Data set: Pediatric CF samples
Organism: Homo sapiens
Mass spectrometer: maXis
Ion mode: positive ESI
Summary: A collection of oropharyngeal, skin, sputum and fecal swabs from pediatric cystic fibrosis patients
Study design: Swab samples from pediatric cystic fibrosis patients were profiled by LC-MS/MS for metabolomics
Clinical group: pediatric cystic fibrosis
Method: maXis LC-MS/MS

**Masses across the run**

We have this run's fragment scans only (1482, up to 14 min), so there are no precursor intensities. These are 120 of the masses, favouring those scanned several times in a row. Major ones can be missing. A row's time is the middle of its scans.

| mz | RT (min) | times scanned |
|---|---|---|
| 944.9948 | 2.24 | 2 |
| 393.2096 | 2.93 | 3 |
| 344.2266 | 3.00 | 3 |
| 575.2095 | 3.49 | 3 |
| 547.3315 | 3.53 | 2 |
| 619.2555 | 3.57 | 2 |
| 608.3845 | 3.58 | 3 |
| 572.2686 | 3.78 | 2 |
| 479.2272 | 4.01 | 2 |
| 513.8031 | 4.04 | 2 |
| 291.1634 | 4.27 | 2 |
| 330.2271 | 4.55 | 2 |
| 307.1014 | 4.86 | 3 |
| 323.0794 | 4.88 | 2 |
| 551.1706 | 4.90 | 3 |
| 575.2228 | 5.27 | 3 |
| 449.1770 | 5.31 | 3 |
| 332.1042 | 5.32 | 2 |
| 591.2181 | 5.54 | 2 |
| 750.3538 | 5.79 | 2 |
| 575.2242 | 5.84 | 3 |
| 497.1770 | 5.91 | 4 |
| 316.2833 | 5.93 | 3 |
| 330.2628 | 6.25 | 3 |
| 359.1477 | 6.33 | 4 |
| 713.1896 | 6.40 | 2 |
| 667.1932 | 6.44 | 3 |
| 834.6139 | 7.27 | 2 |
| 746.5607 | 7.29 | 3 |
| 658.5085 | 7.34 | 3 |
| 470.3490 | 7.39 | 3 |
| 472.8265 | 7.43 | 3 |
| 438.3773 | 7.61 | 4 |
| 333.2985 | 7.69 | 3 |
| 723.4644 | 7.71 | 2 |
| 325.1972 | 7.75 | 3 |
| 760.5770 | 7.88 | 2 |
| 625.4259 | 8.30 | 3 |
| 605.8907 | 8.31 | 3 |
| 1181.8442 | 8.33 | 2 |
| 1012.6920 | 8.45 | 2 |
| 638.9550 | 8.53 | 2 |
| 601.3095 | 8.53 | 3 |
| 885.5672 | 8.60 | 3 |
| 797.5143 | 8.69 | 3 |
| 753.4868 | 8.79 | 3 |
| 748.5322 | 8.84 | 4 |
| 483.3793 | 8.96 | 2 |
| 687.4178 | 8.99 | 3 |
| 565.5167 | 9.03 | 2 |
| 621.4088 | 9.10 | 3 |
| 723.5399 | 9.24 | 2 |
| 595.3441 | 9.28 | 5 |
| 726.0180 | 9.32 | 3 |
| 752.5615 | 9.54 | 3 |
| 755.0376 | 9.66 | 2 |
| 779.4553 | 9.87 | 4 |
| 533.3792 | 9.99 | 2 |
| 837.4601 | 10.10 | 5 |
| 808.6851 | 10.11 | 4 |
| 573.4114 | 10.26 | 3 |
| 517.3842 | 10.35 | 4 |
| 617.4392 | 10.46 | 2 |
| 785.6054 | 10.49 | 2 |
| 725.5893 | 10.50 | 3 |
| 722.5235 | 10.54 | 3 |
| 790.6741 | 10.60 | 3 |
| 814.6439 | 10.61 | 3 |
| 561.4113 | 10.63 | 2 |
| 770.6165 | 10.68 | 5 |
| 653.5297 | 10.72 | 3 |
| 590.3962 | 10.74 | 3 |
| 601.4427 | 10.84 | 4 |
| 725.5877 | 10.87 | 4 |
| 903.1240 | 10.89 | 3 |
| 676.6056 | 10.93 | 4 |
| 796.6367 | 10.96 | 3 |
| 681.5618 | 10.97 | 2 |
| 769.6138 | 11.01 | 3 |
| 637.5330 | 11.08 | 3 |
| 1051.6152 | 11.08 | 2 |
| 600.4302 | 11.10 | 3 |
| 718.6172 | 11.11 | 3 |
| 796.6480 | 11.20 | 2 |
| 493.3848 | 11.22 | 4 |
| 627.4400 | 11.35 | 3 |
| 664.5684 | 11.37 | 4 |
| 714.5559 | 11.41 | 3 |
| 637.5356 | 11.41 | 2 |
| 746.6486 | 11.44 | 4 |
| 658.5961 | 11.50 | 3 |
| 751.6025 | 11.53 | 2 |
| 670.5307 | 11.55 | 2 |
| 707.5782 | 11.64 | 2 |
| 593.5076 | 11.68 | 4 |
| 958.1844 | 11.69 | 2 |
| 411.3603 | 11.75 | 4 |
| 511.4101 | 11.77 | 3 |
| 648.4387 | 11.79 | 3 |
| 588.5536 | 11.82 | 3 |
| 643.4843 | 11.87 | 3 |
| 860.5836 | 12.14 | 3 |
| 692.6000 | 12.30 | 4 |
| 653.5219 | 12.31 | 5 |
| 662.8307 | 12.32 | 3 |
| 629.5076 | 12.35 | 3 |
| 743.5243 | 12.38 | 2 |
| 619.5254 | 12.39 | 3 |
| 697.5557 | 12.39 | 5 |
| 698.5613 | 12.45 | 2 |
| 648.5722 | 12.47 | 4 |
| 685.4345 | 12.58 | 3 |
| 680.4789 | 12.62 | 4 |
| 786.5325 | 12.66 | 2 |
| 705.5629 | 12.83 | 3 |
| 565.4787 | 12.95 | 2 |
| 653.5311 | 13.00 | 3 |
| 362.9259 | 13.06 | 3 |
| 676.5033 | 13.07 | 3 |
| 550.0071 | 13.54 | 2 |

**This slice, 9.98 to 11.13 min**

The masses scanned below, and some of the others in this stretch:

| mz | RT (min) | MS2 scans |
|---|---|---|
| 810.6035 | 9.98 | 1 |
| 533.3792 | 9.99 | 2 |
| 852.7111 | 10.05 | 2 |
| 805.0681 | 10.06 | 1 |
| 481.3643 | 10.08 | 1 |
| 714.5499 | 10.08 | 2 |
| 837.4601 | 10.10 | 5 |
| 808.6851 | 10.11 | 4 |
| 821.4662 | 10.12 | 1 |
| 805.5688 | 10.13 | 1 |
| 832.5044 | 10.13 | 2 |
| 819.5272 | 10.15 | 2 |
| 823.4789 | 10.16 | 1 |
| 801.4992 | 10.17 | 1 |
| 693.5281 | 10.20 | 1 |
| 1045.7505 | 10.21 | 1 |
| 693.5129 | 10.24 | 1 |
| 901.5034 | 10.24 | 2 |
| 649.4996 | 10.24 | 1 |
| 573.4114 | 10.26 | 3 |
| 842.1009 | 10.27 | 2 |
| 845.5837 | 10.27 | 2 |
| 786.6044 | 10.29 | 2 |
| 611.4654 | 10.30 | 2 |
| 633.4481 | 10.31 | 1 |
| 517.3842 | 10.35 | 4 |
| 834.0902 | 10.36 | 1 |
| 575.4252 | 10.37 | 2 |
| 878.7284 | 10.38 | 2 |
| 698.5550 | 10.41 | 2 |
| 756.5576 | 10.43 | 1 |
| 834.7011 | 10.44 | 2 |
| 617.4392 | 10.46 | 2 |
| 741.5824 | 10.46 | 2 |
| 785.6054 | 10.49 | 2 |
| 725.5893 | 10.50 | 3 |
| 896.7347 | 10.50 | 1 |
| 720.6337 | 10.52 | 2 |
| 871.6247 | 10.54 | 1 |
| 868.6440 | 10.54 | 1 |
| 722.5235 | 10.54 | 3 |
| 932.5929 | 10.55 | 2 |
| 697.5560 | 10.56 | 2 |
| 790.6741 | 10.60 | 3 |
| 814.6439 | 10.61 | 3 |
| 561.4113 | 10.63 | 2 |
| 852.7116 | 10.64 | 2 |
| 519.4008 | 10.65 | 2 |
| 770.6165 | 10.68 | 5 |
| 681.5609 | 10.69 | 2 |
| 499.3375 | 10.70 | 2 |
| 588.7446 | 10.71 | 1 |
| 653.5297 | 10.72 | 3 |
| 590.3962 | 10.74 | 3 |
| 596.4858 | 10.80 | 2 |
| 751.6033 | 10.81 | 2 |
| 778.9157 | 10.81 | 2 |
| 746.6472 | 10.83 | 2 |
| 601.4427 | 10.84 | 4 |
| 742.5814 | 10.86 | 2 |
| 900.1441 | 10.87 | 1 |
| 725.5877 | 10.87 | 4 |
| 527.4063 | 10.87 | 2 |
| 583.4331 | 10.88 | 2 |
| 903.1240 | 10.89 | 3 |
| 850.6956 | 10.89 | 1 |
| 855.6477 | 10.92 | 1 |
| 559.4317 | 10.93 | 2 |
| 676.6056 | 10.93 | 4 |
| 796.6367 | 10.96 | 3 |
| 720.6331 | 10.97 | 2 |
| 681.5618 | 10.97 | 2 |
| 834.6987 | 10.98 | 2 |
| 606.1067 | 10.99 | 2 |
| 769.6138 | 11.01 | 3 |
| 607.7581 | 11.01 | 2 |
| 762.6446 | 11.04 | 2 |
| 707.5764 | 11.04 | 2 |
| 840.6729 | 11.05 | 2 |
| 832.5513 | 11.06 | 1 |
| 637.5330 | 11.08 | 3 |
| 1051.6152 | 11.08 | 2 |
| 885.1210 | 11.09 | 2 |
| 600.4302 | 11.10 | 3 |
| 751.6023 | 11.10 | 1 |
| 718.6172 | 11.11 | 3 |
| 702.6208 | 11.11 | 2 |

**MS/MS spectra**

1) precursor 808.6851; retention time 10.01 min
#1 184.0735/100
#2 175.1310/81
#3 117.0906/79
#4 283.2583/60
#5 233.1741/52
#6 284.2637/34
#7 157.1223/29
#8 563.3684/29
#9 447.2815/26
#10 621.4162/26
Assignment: Low-mass fragments fit 157.1223 C9H17O2+. No confident formula. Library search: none.

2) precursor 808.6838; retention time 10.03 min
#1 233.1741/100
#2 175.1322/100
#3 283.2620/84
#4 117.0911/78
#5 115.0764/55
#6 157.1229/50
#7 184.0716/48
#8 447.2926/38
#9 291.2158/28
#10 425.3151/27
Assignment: Low-mass fragments fit 117.0911 C6H13O2+. No confident formula. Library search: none.

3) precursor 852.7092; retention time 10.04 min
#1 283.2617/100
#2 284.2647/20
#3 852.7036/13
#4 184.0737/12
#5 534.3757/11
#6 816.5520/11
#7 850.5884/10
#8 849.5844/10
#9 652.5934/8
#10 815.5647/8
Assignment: Ion formula probably C54H94NO6+.
Peak formulas, by exact mass: 852.7036: C54H94NO6+ precursor; 534.3757: C31H52NO6+; 283.2617: C18H35O2+

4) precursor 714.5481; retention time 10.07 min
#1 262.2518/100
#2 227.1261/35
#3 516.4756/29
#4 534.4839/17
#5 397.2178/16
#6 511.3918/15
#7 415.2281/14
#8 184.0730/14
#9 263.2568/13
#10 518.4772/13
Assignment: A weak lead: HexCer 34:2;O3, C40H75NO9, [M+H]+. Confidence 0.60.
Peak formulas, by exact mass: 534.4839: C34H64NO3+; 518.4772: C30H64NO5+; 516.4756: C34H62NO2+; 262.2518: C18H32N+; 227.1261: C12H19O4+

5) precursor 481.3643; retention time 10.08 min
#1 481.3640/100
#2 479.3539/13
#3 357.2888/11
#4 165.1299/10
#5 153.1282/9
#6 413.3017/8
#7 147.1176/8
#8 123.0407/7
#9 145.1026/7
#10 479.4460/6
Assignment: Ion formula probably C30H50NaO3+. This ion alone may not settle the call.

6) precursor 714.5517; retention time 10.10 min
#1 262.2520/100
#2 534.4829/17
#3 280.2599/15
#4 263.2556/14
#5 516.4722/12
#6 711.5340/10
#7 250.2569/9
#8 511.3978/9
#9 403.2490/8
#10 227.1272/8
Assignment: A weak lead: HexCer 34:2;O3, C40H75NO9, [M+H]+. Confidence 0.57.
Peak formulas, by exact mass: 511.3978: C30H55O6+; 262.2520: C18H32N+; 227.1272: C12H19O4+

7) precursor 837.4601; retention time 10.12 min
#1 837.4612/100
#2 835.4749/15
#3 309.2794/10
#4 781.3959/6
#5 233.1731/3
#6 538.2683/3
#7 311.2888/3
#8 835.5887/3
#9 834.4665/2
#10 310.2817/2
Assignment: Precursor loses C4H8 to 781.3959. No confident formula. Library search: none.

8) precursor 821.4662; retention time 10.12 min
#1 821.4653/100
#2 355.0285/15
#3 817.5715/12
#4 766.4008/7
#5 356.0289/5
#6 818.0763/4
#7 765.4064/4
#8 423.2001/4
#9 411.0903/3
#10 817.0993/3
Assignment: Ion formula probably C42H70NaO14+. A better scan would help confirm this.

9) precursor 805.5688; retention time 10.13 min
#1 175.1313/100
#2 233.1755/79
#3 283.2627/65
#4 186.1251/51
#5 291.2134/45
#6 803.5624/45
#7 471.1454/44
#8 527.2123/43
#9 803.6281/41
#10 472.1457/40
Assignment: Ion formula probably C42H82N2O10P+.

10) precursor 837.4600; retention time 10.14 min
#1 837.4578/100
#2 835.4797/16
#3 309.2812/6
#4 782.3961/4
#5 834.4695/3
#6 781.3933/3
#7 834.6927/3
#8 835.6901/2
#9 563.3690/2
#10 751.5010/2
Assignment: No confident formula. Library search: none.

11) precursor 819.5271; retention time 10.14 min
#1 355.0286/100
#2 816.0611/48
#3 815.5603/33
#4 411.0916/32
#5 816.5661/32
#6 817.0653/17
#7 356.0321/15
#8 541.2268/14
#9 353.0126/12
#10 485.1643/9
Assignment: Ion formula probably C42H76NO14+. The selected precursor is its M+1 isotope peak.

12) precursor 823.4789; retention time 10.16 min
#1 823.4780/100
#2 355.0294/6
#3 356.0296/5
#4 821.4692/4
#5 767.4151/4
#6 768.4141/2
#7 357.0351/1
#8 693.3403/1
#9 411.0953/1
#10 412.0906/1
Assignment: Ion formula probably C42H72NaO14+. A better scan would help confirm this.

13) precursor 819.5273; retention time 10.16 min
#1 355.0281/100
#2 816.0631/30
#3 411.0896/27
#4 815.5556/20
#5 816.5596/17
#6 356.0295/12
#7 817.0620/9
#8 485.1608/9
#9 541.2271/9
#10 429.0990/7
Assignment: Ion formula probably C42H76NO14+. The selected precursor is its M+1 isotope peak. Confidence 0.56.

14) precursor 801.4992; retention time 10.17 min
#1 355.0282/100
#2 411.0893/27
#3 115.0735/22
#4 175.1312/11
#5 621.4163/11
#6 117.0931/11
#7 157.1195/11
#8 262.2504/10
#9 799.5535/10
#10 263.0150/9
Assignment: Ion formula probably C42H73O14+. A better scan would help confirm this. Confidence 0.83.
Peak formulas, by exact mass: 411.0893: C18H19O11+; 355.0282: C14H11O11+

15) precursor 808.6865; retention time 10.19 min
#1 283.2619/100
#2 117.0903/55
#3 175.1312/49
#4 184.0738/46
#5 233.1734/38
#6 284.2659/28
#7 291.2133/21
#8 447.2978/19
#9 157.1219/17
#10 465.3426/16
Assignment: Low-mass fragments fit 157.1219 C9H17O2+. No confident formula. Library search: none.

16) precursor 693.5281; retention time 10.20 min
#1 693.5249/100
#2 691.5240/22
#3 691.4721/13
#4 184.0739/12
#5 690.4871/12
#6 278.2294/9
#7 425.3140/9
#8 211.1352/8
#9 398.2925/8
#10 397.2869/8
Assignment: No confident formula. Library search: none.

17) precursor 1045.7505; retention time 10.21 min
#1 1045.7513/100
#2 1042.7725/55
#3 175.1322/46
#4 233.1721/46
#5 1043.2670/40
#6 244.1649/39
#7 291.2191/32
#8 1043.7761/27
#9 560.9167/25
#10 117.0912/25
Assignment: Low-mass fragments fit 117.0912 C6H13O2+. No confident formula. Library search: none.

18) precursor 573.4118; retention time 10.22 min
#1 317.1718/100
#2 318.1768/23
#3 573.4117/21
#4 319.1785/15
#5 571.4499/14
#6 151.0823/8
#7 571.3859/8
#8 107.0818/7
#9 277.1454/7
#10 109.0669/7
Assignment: Ion formula probably C33H58NaO6+. A better scan would help confirm this. Confidence 0.79.
Peak formulas, by exact mass: 573.4117: C33H58NaO6+ precursor; 317.1718: C17H26NaO4+

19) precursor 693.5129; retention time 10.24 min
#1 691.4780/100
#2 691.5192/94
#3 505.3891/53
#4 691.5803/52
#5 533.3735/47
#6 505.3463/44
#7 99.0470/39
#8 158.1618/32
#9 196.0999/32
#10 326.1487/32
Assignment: No confident formula. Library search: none.

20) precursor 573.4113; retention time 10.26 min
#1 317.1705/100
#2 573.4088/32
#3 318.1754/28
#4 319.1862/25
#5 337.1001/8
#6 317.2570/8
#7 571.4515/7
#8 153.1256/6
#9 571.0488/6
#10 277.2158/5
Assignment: Ion formula probably C33H58NaO6+. Confidence 0.67.
Peak formulas, by exact mass: 573.4088: C33H58NaO6+ precursor; 319.1862: C17H28NaO4+; 317.1705: C17H26NaO4+; 277.2158: C18H29O2+

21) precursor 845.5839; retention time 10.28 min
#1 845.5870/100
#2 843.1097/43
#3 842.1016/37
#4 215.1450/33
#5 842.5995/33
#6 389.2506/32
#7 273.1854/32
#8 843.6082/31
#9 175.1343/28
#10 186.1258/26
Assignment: No confident formula. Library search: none.

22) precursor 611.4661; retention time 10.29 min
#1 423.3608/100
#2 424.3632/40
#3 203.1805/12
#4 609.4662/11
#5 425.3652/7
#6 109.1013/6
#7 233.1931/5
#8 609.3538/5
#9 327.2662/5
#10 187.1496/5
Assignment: Ion formula probably C39H63O5+. A better scan would help confirm this. Confidence 0.82.
Peak formulas, by exact mass: 423.3608: C30H47O+; 327.2662: C23H35O+; 109.1013: C8H13+

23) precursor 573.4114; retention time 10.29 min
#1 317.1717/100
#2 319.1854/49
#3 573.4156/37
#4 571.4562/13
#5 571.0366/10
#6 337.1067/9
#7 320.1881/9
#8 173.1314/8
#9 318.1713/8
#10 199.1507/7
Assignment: Ion formula probably C33H58NaO6+. Confidence 0.58.
Peak formulas, by exact mass: 573.4156: C33H58NaO6+ precursor; 319.1854: C17H28NaO4+; 317.1717: C17H26NaO4+; 173.1314: C13H17+

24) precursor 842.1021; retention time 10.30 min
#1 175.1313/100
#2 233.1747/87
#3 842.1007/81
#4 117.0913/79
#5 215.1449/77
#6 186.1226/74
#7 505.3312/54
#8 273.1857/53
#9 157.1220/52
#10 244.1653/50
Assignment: Low-mass fragments fit 157.1220 C9H17O2+, 117.0913 C6H13O2+. No confident formula. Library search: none.

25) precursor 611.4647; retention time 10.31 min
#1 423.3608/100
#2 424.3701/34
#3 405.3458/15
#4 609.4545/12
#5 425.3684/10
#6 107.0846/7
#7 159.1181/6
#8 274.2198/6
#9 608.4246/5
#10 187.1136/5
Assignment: Ion formula probably C39H63O5+. A better scan would help confirm this. Confidence 0.82.
Peak formulas, by exact mass: 424.3701: C30H48O+•; 423.3608: C30H47O+; 107.0846: C8H11+

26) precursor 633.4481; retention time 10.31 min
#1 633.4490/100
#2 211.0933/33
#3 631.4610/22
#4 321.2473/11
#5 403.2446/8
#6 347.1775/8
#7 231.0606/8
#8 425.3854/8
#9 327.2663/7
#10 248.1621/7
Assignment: Ion formula probably C39H62NaO5+. This ion alone may not settle the call.

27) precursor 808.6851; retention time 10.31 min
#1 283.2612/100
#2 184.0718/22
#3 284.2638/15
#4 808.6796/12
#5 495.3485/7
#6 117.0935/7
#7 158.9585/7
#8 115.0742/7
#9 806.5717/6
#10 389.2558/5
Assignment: Tentatively CCCCCCCCCCCCCCCC(=O)OCCOCCOCCOCCOCCOCCOCCOCCOCCCCCCCCCCCCC or a related isomer (C45H90O10, [M+NH4]+). A better scan would help confirm this. Confidence 0.70.
Peak formulas, by exact mass: 808.6796: C45H94NO10+ precursor; 283.2612: C18H35O2+; 115.0742: C6H11O2+

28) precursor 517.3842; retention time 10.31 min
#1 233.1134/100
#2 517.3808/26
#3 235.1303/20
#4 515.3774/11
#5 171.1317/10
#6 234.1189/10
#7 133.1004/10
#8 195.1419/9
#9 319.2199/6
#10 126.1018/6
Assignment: Ion formula probably C30H54NaO5+. This ion alone may not settle the call. Confidence 0.71.
Peak formulas, by exact mass: 517.3808: C30H54NaO5+ precursor; 235.1303: C12H20NaO3+; 233.1134: C12H18NaO3+; 133.1004: C10H13+

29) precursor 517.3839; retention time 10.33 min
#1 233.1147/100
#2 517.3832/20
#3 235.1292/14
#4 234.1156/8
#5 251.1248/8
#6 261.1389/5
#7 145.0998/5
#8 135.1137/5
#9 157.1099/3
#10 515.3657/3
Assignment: Ion formula probably C30H54NaO5+. This ion alone may not settle the call. Confidence 0.71.
Peak formulas, by exact mass: 517.3832: C30H54NaO5+ precursor; 251.1248: C12H20NaO4+; 235.1292: C12H20NaO3+; 233.1147: C12H18NaO3+; 145.0998: C11H13+

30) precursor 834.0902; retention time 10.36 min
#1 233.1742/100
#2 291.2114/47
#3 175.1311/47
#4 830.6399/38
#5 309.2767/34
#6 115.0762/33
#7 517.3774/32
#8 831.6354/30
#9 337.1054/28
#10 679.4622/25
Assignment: No confident formula. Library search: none.

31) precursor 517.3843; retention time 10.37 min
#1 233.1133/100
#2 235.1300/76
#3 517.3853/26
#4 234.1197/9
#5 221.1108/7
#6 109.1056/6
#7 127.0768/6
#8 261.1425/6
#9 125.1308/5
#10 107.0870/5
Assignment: Ion formula probably C30H54NaO5+. This ion alone may not settle the call. Confidence 0.65.
Peak formulas, by exact mass: 517.3853: C30H54NaO5+ precursor; 235.1300: C12H20NaO3+; 233.1133: C12H18NaO3+

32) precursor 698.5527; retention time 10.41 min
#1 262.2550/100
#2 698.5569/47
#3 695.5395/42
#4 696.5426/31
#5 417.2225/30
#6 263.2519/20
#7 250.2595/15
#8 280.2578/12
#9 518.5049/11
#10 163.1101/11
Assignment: Ion formula probably C40H76NO8+.

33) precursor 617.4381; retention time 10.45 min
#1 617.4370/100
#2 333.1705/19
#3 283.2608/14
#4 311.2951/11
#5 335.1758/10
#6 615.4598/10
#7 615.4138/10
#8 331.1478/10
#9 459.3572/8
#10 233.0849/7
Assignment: Ion formula probably C35H62NaO7+. This ion alone may not settle the call.

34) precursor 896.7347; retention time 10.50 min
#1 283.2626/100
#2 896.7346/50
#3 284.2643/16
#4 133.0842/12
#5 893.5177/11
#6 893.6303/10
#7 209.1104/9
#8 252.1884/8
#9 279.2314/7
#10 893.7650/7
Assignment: No confident formula. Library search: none.

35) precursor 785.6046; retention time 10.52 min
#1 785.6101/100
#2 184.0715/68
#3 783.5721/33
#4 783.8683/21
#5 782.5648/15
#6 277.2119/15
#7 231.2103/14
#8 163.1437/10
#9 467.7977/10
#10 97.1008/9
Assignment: Low-mass fragments fit 163.1437 C7H19N2O2+, 97.1008 C7H13+. No confident formula. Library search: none.

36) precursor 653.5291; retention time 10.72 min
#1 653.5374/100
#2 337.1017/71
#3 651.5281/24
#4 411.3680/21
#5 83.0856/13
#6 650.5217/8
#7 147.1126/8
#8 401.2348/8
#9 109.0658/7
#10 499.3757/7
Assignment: Low-mass fragments fit 147.1126 C6H15N2O2+, 83.0856 C6H11+. No confident formula. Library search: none.

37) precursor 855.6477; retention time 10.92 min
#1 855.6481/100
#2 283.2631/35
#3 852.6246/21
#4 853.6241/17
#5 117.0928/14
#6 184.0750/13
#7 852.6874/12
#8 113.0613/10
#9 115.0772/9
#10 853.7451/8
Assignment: No confident formula. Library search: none.

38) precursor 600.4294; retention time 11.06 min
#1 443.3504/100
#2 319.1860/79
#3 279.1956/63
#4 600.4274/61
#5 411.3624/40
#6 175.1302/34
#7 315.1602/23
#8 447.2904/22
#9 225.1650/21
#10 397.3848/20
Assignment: No confident formula. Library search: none.

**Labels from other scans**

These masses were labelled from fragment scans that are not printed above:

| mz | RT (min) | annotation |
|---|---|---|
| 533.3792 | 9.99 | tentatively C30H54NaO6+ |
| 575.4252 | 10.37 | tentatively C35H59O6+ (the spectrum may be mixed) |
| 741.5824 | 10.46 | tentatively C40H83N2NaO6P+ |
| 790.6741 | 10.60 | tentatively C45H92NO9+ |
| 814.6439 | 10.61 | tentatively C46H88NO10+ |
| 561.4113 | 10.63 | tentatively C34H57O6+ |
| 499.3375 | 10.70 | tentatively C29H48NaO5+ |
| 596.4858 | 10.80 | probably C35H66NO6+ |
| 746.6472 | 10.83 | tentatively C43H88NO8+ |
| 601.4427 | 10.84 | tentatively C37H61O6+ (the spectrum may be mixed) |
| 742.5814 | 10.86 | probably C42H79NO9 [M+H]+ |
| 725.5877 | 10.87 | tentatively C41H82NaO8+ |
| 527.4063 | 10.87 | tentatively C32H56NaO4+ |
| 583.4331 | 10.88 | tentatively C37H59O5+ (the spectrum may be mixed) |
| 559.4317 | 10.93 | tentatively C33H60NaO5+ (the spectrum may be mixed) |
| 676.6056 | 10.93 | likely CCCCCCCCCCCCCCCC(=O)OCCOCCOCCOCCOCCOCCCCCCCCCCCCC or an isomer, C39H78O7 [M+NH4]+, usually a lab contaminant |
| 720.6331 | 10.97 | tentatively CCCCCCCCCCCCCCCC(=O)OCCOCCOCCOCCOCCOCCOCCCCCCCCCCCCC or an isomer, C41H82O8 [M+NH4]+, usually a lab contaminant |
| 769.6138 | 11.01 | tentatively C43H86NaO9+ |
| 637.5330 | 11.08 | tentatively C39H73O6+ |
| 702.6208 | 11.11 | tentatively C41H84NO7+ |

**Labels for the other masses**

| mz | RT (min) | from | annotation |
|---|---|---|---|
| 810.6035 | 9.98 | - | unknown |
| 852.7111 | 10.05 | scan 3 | tentatively C54H94NO6+, in a PEG-type series, so probably a contaminant |
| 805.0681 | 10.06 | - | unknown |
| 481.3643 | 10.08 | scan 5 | tentatively C30H50NaO3+ |
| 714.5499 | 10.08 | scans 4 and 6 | tentatively HexCer 34:2;O3, C40H75NO9 [M+H]+ |
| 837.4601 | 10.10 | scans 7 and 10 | unknown |
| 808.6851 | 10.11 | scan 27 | tentatively CCCCCCCCCCCCCCCC(=O)OCCOCCOCCOCCOCCOCCOCCOCCOCCCCCCCCCCCCC or an isomer, C45H90O10 [M+NH4]+, usually a lab contaminant |
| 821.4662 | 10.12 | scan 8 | tentatively C42H70NaO14+ |
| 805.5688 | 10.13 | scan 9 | tentatively C42H82N2O10P+ |
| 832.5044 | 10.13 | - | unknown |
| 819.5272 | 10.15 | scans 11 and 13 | perhaps an isotope peak of C42H76NO14+ |
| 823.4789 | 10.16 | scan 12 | tentatively C42H72NaO14+ |
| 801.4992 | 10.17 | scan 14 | tentatively C42H73O14+ |
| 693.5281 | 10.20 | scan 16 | unknown |
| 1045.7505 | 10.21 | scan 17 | unknown |
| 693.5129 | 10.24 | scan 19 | unknown |
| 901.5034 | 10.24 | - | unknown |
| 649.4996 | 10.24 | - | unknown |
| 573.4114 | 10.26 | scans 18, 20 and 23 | tentatively C33H58NaO6+ |
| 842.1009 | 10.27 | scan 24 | unknown |
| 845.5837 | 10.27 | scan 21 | unknown |
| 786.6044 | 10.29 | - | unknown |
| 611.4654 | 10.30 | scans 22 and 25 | tentatively C39H63O5+ |
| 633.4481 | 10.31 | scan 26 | tentatively C39H62NaO5+ |
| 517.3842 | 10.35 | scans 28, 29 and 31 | tentatively C30H54NaO5+ |
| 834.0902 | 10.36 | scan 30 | unknown |
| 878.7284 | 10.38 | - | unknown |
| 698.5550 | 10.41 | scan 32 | tentatively C40H76NO8+ |
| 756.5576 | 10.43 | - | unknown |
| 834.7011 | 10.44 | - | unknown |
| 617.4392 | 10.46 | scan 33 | tentatively C35H62NaO7+ |
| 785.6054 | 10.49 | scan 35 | unknown |
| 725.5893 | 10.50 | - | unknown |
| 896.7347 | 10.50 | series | probably a PEG-type polymer or detergent, in a series with steps of C2H4O |
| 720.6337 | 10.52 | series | probably a PEG-type polymer or detergent, in a series with steps of C2H4O |
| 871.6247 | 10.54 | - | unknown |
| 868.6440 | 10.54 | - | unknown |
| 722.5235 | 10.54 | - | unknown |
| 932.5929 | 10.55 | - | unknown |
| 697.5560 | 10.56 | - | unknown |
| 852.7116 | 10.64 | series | probably a PEG-type polymer or detergent, in a series with steps of C2H4O |
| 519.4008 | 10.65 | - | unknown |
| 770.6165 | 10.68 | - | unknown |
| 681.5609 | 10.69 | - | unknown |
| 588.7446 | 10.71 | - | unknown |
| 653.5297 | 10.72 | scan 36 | unknown |
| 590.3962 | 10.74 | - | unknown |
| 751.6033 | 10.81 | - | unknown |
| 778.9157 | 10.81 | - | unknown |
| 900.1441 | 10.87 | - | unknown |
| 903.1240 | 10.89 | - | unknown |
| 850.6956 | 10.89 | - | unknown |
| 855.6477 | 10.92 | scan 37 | unknown |
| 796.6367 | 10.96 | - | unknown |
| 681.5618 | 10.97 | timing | probably [M+Na]+ of the molecule that gives 676.6056 (C39H78O7), usually a lab contaminant |
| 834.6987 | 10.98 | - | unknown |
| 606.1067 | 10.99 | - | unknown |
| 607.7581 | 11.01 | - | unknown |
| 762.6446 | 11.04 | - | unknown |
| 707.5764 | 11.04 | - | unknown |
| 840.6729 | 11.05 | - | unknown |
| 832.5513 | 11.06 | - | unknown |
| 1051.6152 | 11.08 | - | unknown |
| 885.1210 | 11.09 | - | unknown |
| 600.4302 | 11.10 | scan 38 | unknown |
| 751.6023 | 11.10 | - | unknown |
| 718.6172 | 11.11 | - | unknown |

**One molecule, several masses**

- At 10.93 min, 2 masses probably come from one molecule, likely CCCCCCCCCCCCCCCC(=O)OCCOCCOCCOCCOCCOCCCCCCCCCCCCC or an isomer (C39H78O7), usually a lab contaminant: 676.6056 [M+NH4]+ and 681.5618 [M+Na]+.